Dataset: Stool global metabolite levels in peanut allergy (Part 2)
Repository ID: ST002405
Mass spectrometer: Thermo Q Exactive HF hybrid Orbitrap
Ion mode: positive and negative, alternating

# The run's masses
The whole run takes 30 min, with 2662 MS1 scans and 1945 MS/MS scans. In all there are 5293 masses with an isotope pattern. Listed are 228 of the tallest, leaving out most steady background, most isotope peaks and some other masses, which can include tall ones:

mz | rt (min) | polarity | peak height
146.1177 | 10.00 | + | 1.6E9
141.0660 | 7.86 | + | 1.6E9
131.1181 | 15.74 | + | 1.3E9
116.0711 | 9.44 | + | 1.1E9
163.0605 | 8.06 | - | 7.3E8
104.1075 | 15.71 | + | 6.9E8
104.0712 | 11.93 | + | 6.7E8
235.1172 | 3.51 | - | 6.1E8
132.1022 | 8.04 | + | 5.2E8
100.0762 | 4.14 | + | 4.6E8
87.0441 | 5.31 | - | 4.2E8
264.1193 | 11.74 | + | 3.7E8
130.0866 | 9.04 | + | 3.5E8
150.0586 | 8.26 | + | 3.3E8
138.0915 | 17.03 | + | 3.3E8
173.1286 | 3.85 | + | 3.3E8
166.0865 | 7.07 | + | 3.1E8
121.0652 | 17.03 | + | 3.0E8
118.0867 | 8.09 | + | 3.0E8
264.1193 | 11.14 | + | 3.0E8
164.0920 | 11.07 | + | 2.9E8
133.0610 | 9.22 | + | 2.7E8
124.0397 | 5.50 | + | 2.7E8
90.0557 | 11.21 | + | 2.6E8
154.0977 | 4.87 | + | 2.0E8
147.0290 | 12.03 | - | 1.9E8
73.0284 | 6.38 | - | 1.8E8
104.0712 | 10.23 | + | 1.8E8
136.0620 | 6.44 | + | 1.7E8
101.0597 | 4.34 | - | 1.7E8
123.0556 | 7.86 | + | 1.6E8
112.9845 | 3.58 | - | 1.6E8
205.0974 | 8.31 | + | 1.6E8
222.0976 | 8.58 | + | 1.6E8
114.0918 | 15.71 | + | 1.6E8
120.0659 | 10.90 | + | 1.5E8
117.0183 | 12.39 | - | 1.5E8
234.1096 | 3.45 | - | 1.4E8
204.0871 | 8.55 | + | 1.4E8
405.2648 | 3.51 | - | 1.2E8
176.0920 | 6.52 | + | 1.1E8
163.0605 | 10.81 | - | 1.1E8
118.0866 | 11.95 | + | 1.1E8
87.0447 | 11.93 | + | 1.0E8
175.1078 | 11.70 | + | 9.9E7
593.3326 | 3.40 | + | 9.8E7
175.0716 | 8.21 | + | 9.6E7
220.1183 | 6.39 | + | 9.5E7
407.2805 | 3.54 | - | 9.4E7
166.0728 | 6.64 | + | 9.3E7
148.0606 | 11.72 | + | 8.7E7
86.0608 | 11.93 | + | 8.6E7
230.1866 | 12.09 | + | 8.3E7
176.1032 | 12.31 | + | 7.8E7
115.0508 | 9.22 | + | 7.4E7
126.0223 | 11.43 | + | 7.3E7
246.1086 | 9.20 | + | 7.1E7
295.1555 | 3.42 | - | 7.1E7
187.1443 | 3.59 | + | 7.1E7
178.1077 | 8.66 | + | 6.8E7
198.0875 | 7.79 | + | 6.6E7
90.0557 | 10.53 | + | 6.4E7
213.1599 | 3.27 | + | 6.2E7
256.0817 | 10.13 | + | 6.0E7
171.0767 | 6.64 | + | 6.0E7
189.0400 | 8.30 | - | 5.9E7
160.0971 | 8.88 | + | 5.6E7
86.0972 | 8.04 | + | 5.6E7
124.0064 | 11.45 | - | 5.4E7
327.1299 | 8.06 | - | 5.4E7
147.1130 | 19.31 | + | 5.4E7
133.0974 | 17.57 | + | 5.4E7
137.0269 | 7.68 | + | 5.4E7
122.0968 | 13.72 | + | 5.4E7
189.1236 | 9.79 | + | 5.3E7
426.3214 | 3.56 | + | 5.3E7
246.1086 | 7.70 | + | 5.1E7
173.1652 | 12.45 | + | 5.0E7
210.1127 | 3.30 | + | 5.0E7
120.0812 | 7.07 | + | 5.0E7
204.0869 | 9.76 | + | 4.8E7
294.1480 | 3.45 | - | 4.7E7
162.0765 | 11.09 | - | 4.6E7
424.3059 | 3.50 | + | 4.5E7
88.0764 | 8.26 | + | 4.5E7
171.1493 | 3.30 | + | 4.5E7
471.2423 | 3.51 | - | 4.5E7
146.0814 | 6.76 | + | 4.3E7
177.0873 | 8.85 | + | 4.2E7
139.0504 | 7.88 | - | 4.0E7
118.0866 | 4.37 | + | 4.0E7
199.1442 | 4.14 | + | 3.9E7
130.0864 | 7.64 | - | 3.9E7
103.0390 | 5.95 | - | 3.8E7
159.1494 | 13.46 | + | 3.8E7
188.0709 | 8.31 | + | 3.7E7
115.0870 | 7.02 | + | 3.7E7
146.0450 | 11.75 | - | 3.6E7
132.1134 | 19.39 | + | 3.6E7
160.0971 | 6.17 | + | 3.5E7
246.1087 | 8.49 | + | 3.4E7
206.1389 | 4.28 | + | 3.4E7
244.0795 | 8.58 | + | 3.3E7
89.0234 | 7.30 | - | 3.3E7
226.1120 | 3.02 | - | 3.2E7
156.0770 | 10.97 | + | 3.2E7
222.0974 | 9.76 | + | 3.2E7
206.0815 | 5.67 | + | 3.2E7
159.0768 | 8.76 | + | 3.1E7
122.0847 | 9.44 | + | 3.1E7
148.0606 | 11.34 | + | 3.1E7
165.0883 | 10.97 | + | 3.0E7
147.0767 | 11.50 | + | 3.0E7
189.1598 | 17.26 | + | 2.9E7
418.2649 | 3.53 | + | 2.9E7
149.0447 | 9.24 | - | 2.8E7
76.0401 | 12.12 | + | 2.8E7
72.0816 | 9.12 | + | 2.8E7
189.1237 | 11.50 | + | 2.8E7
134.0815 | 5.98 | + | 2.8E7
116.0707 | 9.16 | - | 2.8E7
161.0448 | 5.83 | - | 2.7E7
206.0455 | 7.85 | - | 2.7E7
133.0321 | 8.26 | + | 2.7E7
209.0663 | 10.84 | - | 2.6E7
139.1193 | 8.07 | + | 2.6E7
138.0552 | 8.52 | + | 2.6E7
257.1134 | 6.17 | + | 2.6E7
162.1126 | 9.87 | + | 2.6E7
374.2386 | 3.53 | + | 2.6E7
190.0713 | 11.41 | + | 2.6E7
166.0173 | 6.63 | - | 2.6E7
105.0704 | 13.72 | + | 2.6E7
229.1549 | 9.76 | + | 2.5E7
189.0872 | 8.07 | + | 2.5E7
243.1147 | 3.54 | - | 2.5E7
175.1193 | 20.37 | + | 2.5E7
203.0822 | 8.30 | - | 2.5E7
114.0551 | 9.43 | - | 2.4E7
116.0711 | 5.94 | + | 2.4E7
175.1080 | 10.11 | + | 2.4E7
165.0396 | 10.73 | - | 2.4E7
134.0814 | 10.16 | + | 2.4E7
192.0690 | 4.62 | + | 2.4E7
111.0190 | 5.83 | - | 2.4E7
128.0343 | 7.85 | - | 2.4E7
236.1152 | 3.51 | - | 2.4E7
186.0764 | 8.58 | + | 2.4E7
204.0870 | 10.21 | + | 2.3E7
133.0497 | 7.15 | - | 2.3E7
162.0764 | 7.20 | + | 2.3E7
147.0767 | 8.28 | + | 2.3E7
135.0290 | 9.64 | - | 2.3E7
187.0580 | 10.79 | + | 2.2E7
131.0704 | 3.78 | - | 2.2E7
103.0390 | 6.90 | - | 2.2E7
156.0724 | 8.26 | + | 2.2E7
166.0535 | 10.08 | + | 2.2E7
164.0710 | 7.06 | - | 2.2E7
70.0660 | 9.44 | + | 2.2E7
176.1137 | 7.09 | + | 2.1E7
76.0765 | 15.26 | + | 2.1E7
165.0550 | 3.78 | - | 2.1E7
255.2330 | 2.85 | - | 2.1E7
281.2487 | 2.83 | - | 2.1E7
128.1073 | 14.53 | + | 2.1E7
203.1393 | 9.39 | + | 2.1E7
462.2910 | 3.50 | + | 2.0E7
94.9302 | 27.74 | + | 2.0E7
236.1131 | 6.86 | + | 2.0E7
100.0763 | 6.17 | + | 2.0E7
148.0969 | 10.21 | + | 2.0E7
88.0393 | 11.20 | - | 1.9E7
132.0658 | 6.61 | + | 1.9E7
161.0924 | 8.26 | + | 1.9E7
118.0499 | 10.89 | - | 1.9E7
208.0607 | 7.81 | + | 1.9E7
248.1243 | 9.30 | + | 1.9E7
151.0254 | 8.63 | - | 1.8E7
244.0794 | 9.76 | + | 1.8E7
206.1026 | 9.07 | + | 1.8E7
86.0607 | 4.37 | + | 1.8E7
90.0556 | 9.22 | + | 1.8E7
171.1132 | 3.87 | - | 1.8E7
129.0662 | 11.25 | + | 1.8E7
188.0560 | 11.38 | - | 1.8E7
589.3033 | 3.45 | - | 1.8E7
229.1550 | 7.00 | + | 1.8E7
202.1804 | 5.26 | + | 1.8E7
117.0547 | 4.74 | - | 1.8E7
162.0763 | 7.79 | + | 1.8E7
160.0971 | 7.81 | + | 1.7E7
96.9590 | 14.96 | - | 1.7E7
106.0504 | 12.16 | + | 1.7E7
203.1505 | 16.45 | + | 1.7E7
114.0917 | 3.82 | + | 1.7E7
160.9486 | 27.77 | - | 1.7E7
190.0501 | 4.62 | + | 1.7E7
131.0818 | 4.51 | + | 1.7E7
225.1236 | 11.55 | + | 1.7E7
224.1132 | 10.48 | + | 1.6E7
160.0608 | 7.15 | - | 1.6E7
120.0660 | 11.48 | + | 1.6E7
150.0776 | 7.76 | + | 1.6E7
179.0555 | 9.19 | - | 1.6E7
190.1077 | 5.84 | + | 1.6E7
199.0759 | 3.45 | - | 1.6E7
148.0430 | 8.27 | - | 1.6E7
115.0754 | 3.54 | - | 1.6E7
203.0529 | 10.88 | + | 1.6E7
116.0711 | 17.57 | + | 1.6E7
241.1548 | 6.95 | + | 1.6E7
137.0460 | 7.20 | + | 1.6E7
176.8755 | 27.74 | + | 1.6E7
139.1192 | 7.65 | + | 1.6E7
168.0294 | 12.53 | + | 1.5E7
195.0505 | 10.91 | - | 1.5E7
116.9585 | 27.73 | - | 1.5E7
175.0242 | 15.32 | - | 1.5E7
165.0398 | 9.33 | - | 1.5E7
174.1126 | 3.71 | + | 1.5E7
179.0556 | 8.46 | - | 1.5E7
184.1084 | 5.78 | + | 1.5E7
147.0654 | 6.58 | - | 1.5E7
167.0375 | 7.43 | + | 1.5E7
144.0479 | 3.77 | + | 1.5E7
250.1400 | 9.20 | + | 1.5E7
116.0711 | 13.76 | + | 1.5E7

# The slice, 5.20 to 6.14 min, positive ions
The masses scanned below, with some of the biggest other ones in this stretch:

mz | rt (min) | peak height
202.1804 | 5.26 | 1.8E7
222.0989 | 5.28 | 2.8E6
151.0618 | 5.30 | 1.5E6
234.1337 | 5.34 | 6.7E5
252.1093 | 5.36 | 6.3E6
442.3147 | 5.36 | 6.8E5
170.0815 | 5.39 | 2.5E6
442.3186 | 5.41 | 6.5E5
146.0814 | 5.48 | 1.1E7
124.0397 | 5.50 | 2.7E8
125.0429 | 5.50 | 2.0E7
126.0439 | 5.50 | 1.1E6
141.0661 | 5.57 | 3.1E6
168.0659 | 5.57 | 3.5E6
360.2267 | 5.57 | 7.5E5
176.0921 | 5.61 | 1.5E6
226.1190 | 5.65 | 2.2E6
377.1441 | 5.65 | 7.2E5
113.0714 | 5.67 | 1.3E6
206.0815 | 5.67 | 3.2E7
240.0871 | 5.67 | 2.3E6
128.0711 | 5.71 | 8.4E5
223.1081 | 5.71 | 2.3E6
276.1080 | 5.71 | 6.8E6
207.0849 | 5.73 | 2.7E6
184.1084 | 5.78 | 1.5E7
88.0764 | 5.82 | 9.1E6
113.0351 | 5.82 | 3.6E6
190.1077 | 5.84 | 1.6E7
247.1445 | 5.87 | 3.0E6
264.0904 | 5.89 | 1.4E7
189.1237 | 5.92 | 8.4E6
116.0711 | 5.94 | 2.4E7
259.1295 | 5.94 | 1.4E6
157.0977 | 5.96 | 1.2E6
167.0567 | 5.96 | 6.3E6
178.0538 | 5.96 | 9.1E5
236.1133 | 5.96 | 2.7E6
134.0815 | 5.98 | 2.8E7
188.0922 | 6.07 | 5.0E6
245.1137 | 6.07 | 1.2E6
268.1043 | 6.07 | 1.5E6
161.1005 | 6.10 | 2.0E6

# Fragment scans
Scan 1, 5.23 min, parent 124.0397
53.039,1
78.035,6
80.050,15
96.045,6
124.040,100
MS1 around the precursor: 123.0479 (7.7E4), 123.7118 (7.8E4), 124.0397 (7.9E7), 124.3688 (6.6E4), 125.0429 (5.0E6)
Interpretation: Likely nicotinic acid, O=C(O)c1cccnc1 (C6H5NO2, [M+H]+). (p = 0.88). Likely class: Pyridines and derivatives.
Assigned peaks:
  53.039 = C4H5+ (C2HNO2 lost)
  78.035 = C5H4N+ (CH2O2 lost)
  80.050 = C5H6N+ (CO2 lost)
  96.045 = C5H6NO+ (CO lost)
  124.040 = precursor
Ranked candidates for C6H5NO2 [M+H]+:
  nicotinic acid, O=C(O)c1cccnc1 (0.88)
  none of these (0.12)

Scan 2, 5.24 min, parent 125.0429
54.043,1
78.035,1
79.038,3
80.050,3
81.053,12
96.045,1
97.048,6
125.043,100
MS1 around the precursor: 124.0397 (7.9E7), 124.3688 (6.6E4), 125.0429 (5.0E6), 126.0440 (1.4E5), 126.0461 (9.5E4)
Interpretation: Composition C6H6NO2+; not identified further. The selected precursor is its M+1 isotope peak.

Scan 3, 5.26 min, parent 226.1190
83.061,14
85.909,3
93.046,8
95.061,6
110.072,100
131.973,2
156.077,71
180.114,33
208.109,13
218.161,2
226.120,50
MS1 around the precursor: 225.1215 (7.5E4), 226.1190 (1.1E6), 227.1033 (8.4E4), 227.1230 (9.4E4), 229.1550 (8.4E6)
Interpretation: Ion C10H16N3O3+, likely [M+H]+ of C10H15N3O3; structure open. (p = 0.99). Likely class: Carboxylic acids and derivatives.
Assigned peaks:
  83.061 = C4H7N2+ (C6H9NO3 lost)
  93.046 = C5H5N2+ (C5H11NO3 lost)
  95.061 = C5H7N2+ (C5H9NO3 lost)
  110.072 = C5H8N3+ (C5H8O3 lost)
  156.077 = C6H10N3O2+ (C4H6O lost)
  180.114 = C9H14N3O+ (CH2O2 lost)
  208.109 = C10H14N3O2+ (H2O lost)
  226.120 = precursor

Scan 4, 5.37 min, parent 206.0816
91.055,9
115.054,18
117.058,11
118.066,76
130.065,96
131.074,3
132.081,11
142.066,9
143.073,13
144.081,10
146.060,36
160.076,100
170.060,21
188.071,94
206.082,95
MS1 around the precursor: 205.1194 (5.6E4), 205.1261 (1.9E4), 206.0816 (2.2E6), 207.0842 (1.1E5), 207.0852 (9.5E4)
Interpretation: Indolelactic acid, C11H11NO3, [M+H]+, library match (level 2). SMILES O=C(O)C(O)Cc1c[nH]c2ccccc12. Compound class: Organoheterocyclic compounds > Indoles and derivatives.
Assigned peaks:
  91.055 = C7H7+ (C4H5NO3 lost)
  115.054 = C9H7+ (C2H5NO3 lost)
  117.058 = C8H7N+•
  118.066 = C8H8N+ (C3H4O3 lost)
  130.065 = C9H8N+ indolylmethyl (quinolinium)
  132.081 = C9H10N+ (C2H2O3 lost)
  142.066 = C10H8N+ (CH2O2 + H2O lost)
  143.073 = C10H9N+•
  144.081 = C10H10N+ (CH2O3 lost)
  146.060 = C9H8NO+ (C2H4O2 lost)
  160.076 = C10H10NO+ (CH2O2 lost)
  170.060 = C11H8NO+ (2 H2O lost)
  188.071 = C11H10NO2+ (H2O lost)
  206.082 = precursor

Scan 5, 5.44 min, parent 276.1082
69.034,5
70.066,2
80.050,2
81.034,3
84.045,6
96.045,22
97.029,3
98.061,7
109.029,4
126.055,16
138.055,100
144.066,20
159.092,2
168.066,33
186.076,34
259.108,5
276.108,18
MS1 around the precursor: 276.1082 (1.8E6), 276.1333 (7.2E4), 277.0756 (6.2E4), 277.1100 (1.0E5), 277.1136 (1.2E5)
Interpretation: [M+H-H2O]+ of C11H19NO8; probably N-Acetylmuramic Acid, CC(=O)NC1C(O)OC(CO)C(O)C1OC(C)C(=O)O or a near isomer. (p = 0.81). Likely class: Organooxygen compounds.
Assigned peaks:
  69.034 = C4H5O+
  84.045 = C4H6NO+ (C7H12O6 lost)
  96.045 = C5H6NO+ (C6H12O6 lost)
  98.061 = C5H8NO+ (C6H10O6 lost)
  126.055 = C6H8NO2+ (C5H10O5 lost)
  138.055 = C7H8NO2+ (C4H10O5 lost)
  144.066 = C6H10NO3+ (C5H8O4 lost)
  168.066 = C8H10NO3+ (C3H8O4 lost)
  186.076 = C8H12NO4+ (C3H6O3 lost)
  276.108 = precursor
Ranked candidates:
  N-Acetylmuramic Acid, CC(=O)NC1C(O)OC(CO)C(O)C1OC(C)C(=O)O as [M+H-H2O]+ (0.38)
  CC(O)=NC1C2OCC(O2)C(O)C1OC(C)C(=O)O as [M+H]+ (0.13)
  none of these (0.49)

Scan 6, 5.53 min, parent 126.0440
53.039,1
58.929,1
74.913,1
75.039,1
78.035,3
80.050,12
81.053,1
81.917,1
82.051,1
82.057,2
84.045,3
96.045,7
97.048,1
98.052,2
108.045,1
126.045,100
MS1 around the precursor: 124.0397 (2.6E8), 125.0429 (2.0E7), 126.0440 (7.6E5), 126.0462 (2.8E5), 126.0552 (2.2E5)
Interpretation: Fragments with one fitting formula: 96.045 C5H6NO+, 84.045 C4H6NO+, 80.050 C5H6N+, 78.035 C5H4N+, 53.039 C4H5+. Commonly read as 84.045 (glutamate or glutamine fragment), though other structures fit. No formula scored well. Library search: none.

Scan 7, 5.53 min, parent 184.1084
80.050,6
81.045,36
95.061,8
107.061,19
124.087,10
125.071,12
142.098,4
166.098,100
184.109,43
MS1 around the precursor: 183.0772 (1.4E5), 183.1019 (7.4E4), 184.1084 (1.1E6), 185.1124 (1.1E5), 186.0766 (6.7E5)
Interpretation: Ion C8H14N3O2+, likely [M+H]+ of C8H13N3O2; structure open. (p = 0.99).
Assigned peaks:
  80.050 = C5H6N+ (C3H8N2O2 lost)
  81.045 = C4H5N2+ (C4H9NO2 lost)
  95.061 = C5H7N2+ (C3H7NO2 lost)
  107.061 = C6H7N2+ (C2H7NO2 lost)
  124.087 = C6H10N3+ (C2H4O2 lost)
  125.071 = C6H9N2O+ (C2H5NO lost)
  142.098 = C6H12N3O+ (C2H2O lost)
  166.098 = C8H12N3O+ (H2O lost)
  184.109 = precursor
Ranked candidates for C8H13N3O2 [M+H]+:
  N-[(2S)-1-hydroxy-3-(1H-imidazol-5-yl)propan-2-yl]acetamide, CC(=O)NC(CO)Cc1c[nH]cn1 (in silico) (0.21)
  none of these (0.79)

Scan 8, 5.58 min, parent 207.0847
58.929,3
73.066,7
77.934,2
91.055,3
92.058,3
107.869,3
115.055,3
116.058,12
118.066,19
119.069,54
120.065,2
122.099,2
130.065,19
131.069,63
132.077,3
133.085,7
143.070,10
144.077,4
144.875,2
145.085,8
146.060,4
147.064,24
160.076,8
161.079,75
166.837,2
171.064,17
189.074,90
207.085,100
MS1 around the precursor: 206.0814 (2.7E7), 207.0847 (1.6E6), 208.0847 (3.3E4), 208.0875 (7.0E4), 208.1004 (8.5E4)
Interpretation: Composition C11H12NO3+; not identified further. The selected precursor is its M+1 isotope peak.

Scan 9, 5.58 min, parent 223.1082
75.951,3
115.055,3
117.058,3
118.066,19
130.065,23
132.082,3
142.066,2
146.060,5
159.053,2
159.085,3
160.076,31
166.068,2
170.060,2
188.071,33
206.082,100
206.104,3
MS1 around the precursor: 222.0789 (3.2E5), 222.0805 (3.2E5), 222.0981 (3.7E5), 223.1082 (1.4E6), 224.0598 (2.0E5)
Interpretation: This mass peaks at the same time as that of scan 4, and the two masses fit one molecule, C11H11NO3, as [M+H]+ there and [M+NH4]+ here. [M+NH4]+ of C11H11NO3; best candidate, uncertain: Indolelactic acid, O=C(O)C(O)Cc1c[nH]c2ccccc12. (p = 0.64).
Assigned peaks:
  118.066 = C8H8N+ (C3H7NO3 lost)
  130.065 = C9H8N+ (C2H7NO3 lost)
  146.060 = C9H8NO+ (C2H7NO2 lost)
  160.076 = C10H10NO+ (CH5NO2 lost)
  188.071 = C11H10NO2+ (H2O + NH3 lost)
  206.082 = C11H12NO3+ (NH3 lost)
Ranked candidates for C11H11NO3 [M+NH4]+:
  Indolelactic acid, O=C(O)C(O)Cc1c[nH]c2ccccc12 (0.64)
  2-hydroxy-3-(1H-indol-6-yl)propanoic acid, O=C(O)C(O)Cc1ccc2cc[nH]c2c1 (0.04)
  2-hydroxy-3-(1H-indol-5-yl)propanoic acid, O=C(O)C(O)Cc1ccc2[nH]ccc2c1 (0.03)
  none of these (0.29)

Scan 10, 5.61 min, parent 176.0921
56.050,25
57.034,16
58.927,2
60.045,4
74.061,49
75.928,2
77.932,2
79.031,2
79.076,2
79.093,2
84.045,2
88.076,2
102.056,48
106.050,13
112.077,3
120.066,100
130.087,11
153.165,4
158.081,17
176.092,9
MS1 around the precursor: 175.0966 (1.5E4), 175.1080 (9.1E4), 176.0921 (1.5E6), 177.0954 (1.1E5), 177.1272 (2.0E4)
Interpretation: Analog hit: 2 -(Butylamido)-4-hydroxybutanoic acid | CCCC(=O)NC(CCO)C(=O)O | [M+H]+ | delta -14.0157 | -CH2. 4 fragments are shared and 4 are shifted. So [M+H]+ of C7H13NO4. Most simply one CH2 fewer (demethylated form or lower homolog), position undetermined. The scaffold is a hypothesis.
Assigned peaks:
  56.050 = C3H6N+ (C4H8O4 lost)
  57.034 = C3H5O+ (C4H9NO3 lost)
  60.045 = C2H6NO+ (C5H8O3 lost)
  74.061 = C3H8NO+ (C4H6O3 lost)
  84.045 = C4H6NO+ (C3H8O3 lost)
  102.056 = C4H8NO2+ (C3H6O2 lost)
  106.050 = C3H8NO3+ (C4H6O lost)
  112.077 = C6H10NO+ (CH2O2 + H2O lost)
  120.066 = C4H10NO3+ (C3H4O lost)
  130.087 = C6H12NO2+ (CH2O2 lost)
  158.081 = C7H12NO3+ (H2O lost)
  176.092 = precursor

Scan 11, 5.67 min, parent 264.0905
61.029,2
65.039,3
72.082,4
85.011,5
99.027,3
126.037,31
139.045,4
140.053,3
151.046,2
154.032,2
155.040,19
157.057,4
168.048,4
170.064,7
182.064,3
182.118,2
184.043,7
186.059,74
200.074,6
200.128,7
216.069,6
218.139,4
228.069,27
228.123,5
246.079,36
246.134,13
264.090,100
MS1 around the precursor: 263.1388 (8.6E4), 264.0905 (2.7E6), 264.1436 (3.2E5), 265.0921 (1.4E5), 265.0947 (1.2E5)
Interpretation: Ion C10H18NO5S+, likely [M+H]+ of C10H17NO5S; structure open. (p = 0.97). Likely class: Azoles.
Assigned peaks:
  65.039 = C5H5+ (C5H13NO5S lost)
  72.082 = C4H10N+ (C6H8O5S lost)
  85.011 = C4H5S+ (C6H13NO5 lost)
  99.027 = C5H7S+ (C5H11NO5 lost)
  126.037 = C6H8NS+ (C4H10O5 lost)
  155.040 = C7H9NOS+•
  168.048 = C8H10NOS+
  170.064 = C8H12NOS+ (C2H6O4 lost)
  182.064 = C9H12NOS+
  184.043 = C8H10NO2S+
  186.059 = C8H12NO2S+ (C2H6O3 lost)
  200.074 = C9H14NO2S+ (CH2O2 + H2O lost)
  200.128 = C10H18NO3+ (O2S lost)
  216.069 = C9H14NO3S+ (CH4O2 lost)
  228.069 = C10H14NO3S+ (2 H2O lost)
  246.079 = C10H16NO4S+ (H2O lost)
  264.090 = precursor

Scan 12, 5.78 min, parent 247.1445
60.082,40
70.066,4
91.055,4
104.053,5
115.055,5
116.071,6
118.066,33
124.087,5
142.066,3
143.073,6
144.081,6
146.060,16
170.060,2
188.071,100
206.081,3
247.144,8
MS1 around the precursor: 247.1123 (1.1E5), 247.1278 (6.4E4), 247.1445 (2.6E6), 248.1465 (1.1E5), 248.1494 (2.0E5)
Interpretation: C14H19N2O2, seen as [M]+. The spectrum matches Hypaphorine, [N+](C)(C)(C)C(Cc1c[nH]c2ccccc12)C(=O)O (MSI level 2). Class: Organic acids and derivatives > Carboxylic acids and derivatives.
Assigned peaks:
  60.082 = C3H10N+ protonated trimethylamine
  91.055 = C7H7+ (C7H12N2O2 lost)
  115.055 = C9H7+ (C5H12N2O2 lost)
  118.066 = C8H8N+ (C6H11NO2 lost)
  142.066 = C10H8N+ (C4H11NO2 lost)
  144.081 = C10H10N+ (C4H9NO2 lost)
  146.060 = C9H8NO+ (C5H11NO lost)
  170.060 = C11H8NO+
  188.071 = C11H10NO2+ (C3H9N lost)
  247.144 = precursor

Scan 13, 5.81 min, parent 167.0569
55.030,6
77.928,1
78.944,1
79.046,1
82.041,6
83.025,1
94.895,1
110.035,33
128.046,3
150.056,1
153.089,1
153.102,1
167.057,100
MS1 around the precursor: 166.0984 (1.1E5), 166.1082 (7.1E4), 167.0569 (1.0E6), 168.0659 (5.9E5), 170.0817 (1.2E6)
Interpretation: [M+H]+ of C6H6N4O2; best candidate, uncertain: 1-Methylxanthine, Cn1c(=O)[nH]c2nc[nH]c2c1=O. (p = 0.67). Likely class: Imidazopyrimidines.
Assigned peaks:
  55.030 = C2H3N2+ (C4H4N2O2 lost)
  82.041 = C3H4N3+ (C3H3NO2 lost)
  110.035 = C4H4N3O+ (C2H3NO lost)
  128.046 = C4H6N3O2+ (C2HN lost)
  167.057 = precursor
Ranked candidates for C6H6N4O2 [M+H]+:
  1-Methylxanthine, Cn1c(=O)[nH]c2nc[nH]c2c1=O (0.67)
  none of these (0.33)

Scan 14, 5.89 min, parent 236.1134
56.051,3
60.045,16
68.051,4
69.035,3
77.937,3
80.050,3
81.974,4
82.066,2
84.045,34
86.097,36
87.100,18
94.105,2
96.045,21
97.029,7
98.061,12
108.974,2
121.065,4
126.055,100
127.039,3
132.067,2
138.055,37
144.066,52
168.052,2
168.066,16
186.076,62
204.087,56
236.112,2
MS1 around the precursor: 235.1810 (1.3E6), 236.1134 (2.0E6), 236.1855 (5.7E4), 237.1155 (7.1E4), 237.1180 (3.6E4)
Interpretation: [M+H]+ of C9H17NO6; probably Methyl 2-acetamido-2-deoxy-glucopyranoside, COC1OC(CO)C(O)C(O)C1NC(C)=O or a near isomer. (p = 0.82). Likely class: Organooxygen compounds.
Assigned peaks:
  60.045 = C2H6NO+ (C7H12O5 lost)
  84.045 = C4H6NO+ (C5H12O5 lost)
  86.097 = C5H12N+ (C4H6O6 lost)
  96.045 = C5H6NO+
  97.029 = C5H5O2+
  98.061 = C5H8NO+ (C4H10O5 lost)
  121.065 = C8H9O+
  126.055 = C6H8NO2+
  138.055 = C7H8NO2+
  144.066 = C6H10NO3+ (C3H8O3 lost)
  168.066 = C8H10NO3+
  186.076 = C8H12NO4+
  204.087 = C8H14NO5+ (CH4O lost)
  236.112 = precursor
Ranked candidates for C9H17NO6 [M+H]+:
  Methyl 2-acetamido-2-deoxy-glucopyranoside, COC1OC(CO)C(O)C(O)C1NC(C)=O (0.25)
  COC1OC(CO)C(O)C(NC(C)=O)C1O (0.04)
  COC1OC(C(O)CO)C(O)C1NC(C)=O (0.03)
  none of these (0.68)

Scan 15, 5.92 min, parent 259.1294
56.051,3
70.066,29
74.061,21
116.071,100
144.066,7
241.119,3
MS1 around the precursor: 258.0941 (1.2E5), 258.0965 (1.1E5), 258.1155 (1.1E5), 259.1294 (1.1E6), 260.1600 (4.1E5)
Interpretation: Ion C11H19N2O5+, likely [M+H]+ of C11H18N2O5; structure open. (p = 1.00). Likely class: Carboxylic acids and derivatives.
Assigned peaks:
  70.066 = C4H8N+ (C7H11NO5 lost)
  74.061 = C3H8NO+ (C8H11NO4 lost)
  116.071 = C5H10NO2+ (C6H9NO3 lost)
  144.066 = C6H10NO3+ (C5H9NO2 lost)

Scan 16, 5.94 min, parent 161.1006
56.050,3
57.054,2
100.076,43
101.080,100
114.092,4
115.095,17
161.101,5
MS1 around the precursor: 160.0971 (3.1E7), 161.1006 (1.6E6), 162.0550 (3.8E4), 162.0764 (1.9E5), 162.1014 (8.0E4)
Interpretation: Composition C7H14NO3+; not identified further. The selected precursor is its M+1 isotope peak.

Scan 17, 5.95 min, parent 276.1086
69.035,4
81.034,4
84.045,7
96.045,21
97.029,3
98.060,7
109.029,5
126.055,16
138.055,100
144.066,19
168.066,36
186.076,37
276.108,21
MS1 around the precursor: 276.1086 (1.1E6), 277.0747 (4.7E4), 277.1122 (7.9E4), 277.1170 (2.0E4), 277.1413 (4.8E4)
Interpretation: [M+H-H2O]+ of C11H19NO8; probably N-Acetylmuramic Acid, CC(=O)NC1C(O)OC(CO)C(O)C1OC(C)C(=O)O or a near isomer. (p = 0.81). Likely class: Organooxygen compounds.
Assigned peaks:
  69.035 = C4H5O+
  81.034 = C5H5O+ (C6H13NO6 lost)
  84.045 = C4H6NO+ (C7H12O6 lost)
  96.045 = C5H6NO+ (C6H12O6 lost)
  98.060 = C5H8NO+ (C6H10O6 lost)
  109.029 = C6H5O2+ (C5H13NO5 lost)
  126.055 = C6H8NO2+ (C5H10O5 lost)
  138.055 = C7H8NO2+ (C4H10O5 lost)
  144.066 = C6H10NO3+ (C5H8O4 lost)
  168.066 = C8H10NO3+ (C3H8O4 lost)
  186.076 = C8H12NO4+ (C3H6O3 lost)
  276.108 = precursor
Ranked candidates:
  N-Acetylmuramic Acid, CC(=O)NC1C(O)OC(CO)C(O)C1OC(C)C(=O)O as [M+H-H2O]+ (0.39)
  CC(O)=NC1C2OCC(O2)C(O)C1OC(C)C(=O)O as [M+H]+ (0.13)
  none of these (0.48)

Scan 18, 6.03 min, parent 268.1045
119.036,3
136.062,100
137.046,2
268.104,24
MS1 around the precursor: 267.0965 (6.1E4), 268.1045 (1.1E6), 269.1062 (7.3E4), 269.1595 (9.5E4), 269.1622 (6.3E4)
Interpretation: Composition C10H14N5O4+; not identified further. (p = 0.99).
Assigned peaks:
  136.062 = C5H6N5+ (C5H8O4 lost)
  268.104 = precursor
Ranked candidates for C10H13N5O4 [M+H]+:
  2-(hydroxymethyl)-5-(2-imino-1H-purin-9-yl)oxolane-3,4-diol, N=c1nc2c(c[nH]1)ncn2C1OC(CO)C(O)C1O (0.10)
  Adenosine, Nc1ncnc2c1ncn2C1OC(CO)C(O)C1O (0.05)
  Nc1nncc2c1ncn2C1OC(CO)C(O)C1O (0.04)
  none of these (0.81)

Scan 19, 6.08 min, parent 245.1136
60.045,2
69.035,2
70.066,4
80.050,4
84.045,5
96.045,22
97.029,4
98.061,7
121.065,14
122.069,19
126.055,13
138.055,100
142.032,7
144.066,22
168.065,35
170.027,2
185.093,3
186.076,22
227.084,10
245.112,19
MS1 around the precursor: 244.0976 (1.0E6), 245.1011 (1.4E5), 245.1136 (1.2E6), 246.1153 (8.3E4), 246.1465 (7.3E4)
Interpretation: Ion formula probably C10H17N2O5+. (p = 0.82).
Assigned peaks:
  70.066 = C4H8N+ (C6H9NO5 lost)
  80.050 = C5H6N+ (C5H11NO5 lost)
  84.045 = C4H6NO+ (C6H11NO4 lost)
  96.045 = C5H6NO+ (C5H11NO4 lost)
  98.061 = C5H8NO+ (C5H9NO4 lost)
  121.065 = C8H9O+ (C2H8N2O4 lost)
  126.055 = C6H8NO2+ (C4H9NO3 lost)
  138.055 = C7H8NO2+ (C3H9NO3 lost)
  144.066 = C6H10NO3+ (C4H7NO2 lost)
  168.065 = C8H10NO3+ (C2H7NO2 lost)
  186.076 = C8H12NO4+ (C2H5NO lost)
  245.112 = precursor
Ranked candidates for C10H18N2O6 [M+H-H2O]+:
  CC(=O)NC1OC(CO)C(O)C(O)C1NC(C)=O (0.21)
  none of these (0.79)

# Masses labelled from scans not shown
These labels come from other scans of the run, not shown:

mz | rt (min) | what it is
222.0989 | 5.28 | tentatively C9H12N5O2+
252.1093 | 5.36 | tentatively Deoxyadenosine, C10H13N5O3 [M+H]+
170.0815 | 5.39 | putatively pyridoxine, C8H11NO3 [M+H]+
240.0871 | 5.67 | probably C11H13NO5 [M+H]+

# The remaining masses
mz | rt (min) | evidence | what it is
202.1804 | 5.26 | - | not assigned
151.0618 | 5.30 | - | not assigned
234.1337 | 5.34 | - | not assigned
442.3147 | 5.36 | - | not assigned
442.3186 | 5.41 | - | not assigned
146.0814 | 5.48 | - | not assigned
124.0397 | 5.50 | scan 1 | likely nicotinic acid, C6H5NO2 [M+H]+
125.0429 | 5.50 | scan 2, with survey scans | probably an isotope peak of 124.0397
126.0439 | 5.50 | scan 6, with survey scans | probably an isotope peak of 124.0397
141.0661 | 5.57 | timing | probably [M+NH4]+ of the molecule that gives 124.0397 (likely nicotinic acid)
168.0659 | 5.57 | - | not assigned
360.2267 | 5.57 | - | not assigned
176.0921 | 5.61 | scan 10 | probably C7H13NO4 [M+H]+
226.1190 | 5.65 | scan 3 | probably C10H15N3O3 [M+H]+
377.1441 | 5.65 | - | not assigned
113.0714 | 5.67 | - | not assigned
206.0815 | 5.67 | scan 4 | putatively Indolelactic acid, C11H11NO3 [M+H]+
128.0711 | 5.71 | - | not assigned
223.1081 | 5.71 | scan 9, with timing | probably [M+NH4]+ of the molecule that gives 206.0815 (putatively Indolelactic acid)
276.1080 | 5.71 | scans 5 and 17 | likely N-Acetylmuramic Acid or an isomer, C11H19NO8 [M+H-H2O]+
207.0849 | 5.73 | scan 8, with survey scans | probably an isotope peak of 206.0815
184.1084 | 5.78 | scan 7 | probably C8H13N3O2 [M+H]+
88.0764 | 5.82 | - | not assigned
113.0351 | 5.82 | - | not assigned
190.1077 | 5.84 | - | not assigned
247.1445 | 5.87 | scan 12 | putatively Hypaphorine, C14H19N2O2 [M]+
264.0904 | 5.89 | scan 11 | probably C10H17NO5S [M+H]+
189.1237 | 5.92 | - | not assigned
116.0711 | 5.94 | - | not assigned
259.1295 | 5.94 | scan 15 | probably C11H18N2O5 [M+H]+
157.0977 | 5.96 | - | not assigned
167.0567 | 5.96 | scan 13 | tentatively 1-Methylxanthine, C6H6N4O2 [M+H]+
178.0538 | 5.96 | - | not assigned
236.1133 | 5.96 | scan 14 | likely Methyl 2-acetamido-2-deoxy-glucopyranoside or an isomer, C9H17NO6 [M+H]+
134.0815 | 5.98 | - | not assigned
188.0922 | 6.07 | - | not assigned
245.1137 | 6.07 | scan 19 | tentatively C10H17N2O5+
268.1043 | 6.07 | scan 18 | C10H14N5O4+
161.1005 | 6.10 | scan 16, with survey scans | probably an isotope peak of 160.0971

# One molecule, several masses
- At 5.50 min, 2 masses probably come from one molecule, likely nicotinic acid (C6H5NO2): 124.0397 [M+H]+ and 141.0661 [M+NH4]+.
- At 5.67 min, 2 masses probably come from one molecule, putatively Indolelactic acid (C11H11NO3): 206.0815 [M+H]+ and 223.1081 [M+NH4]+.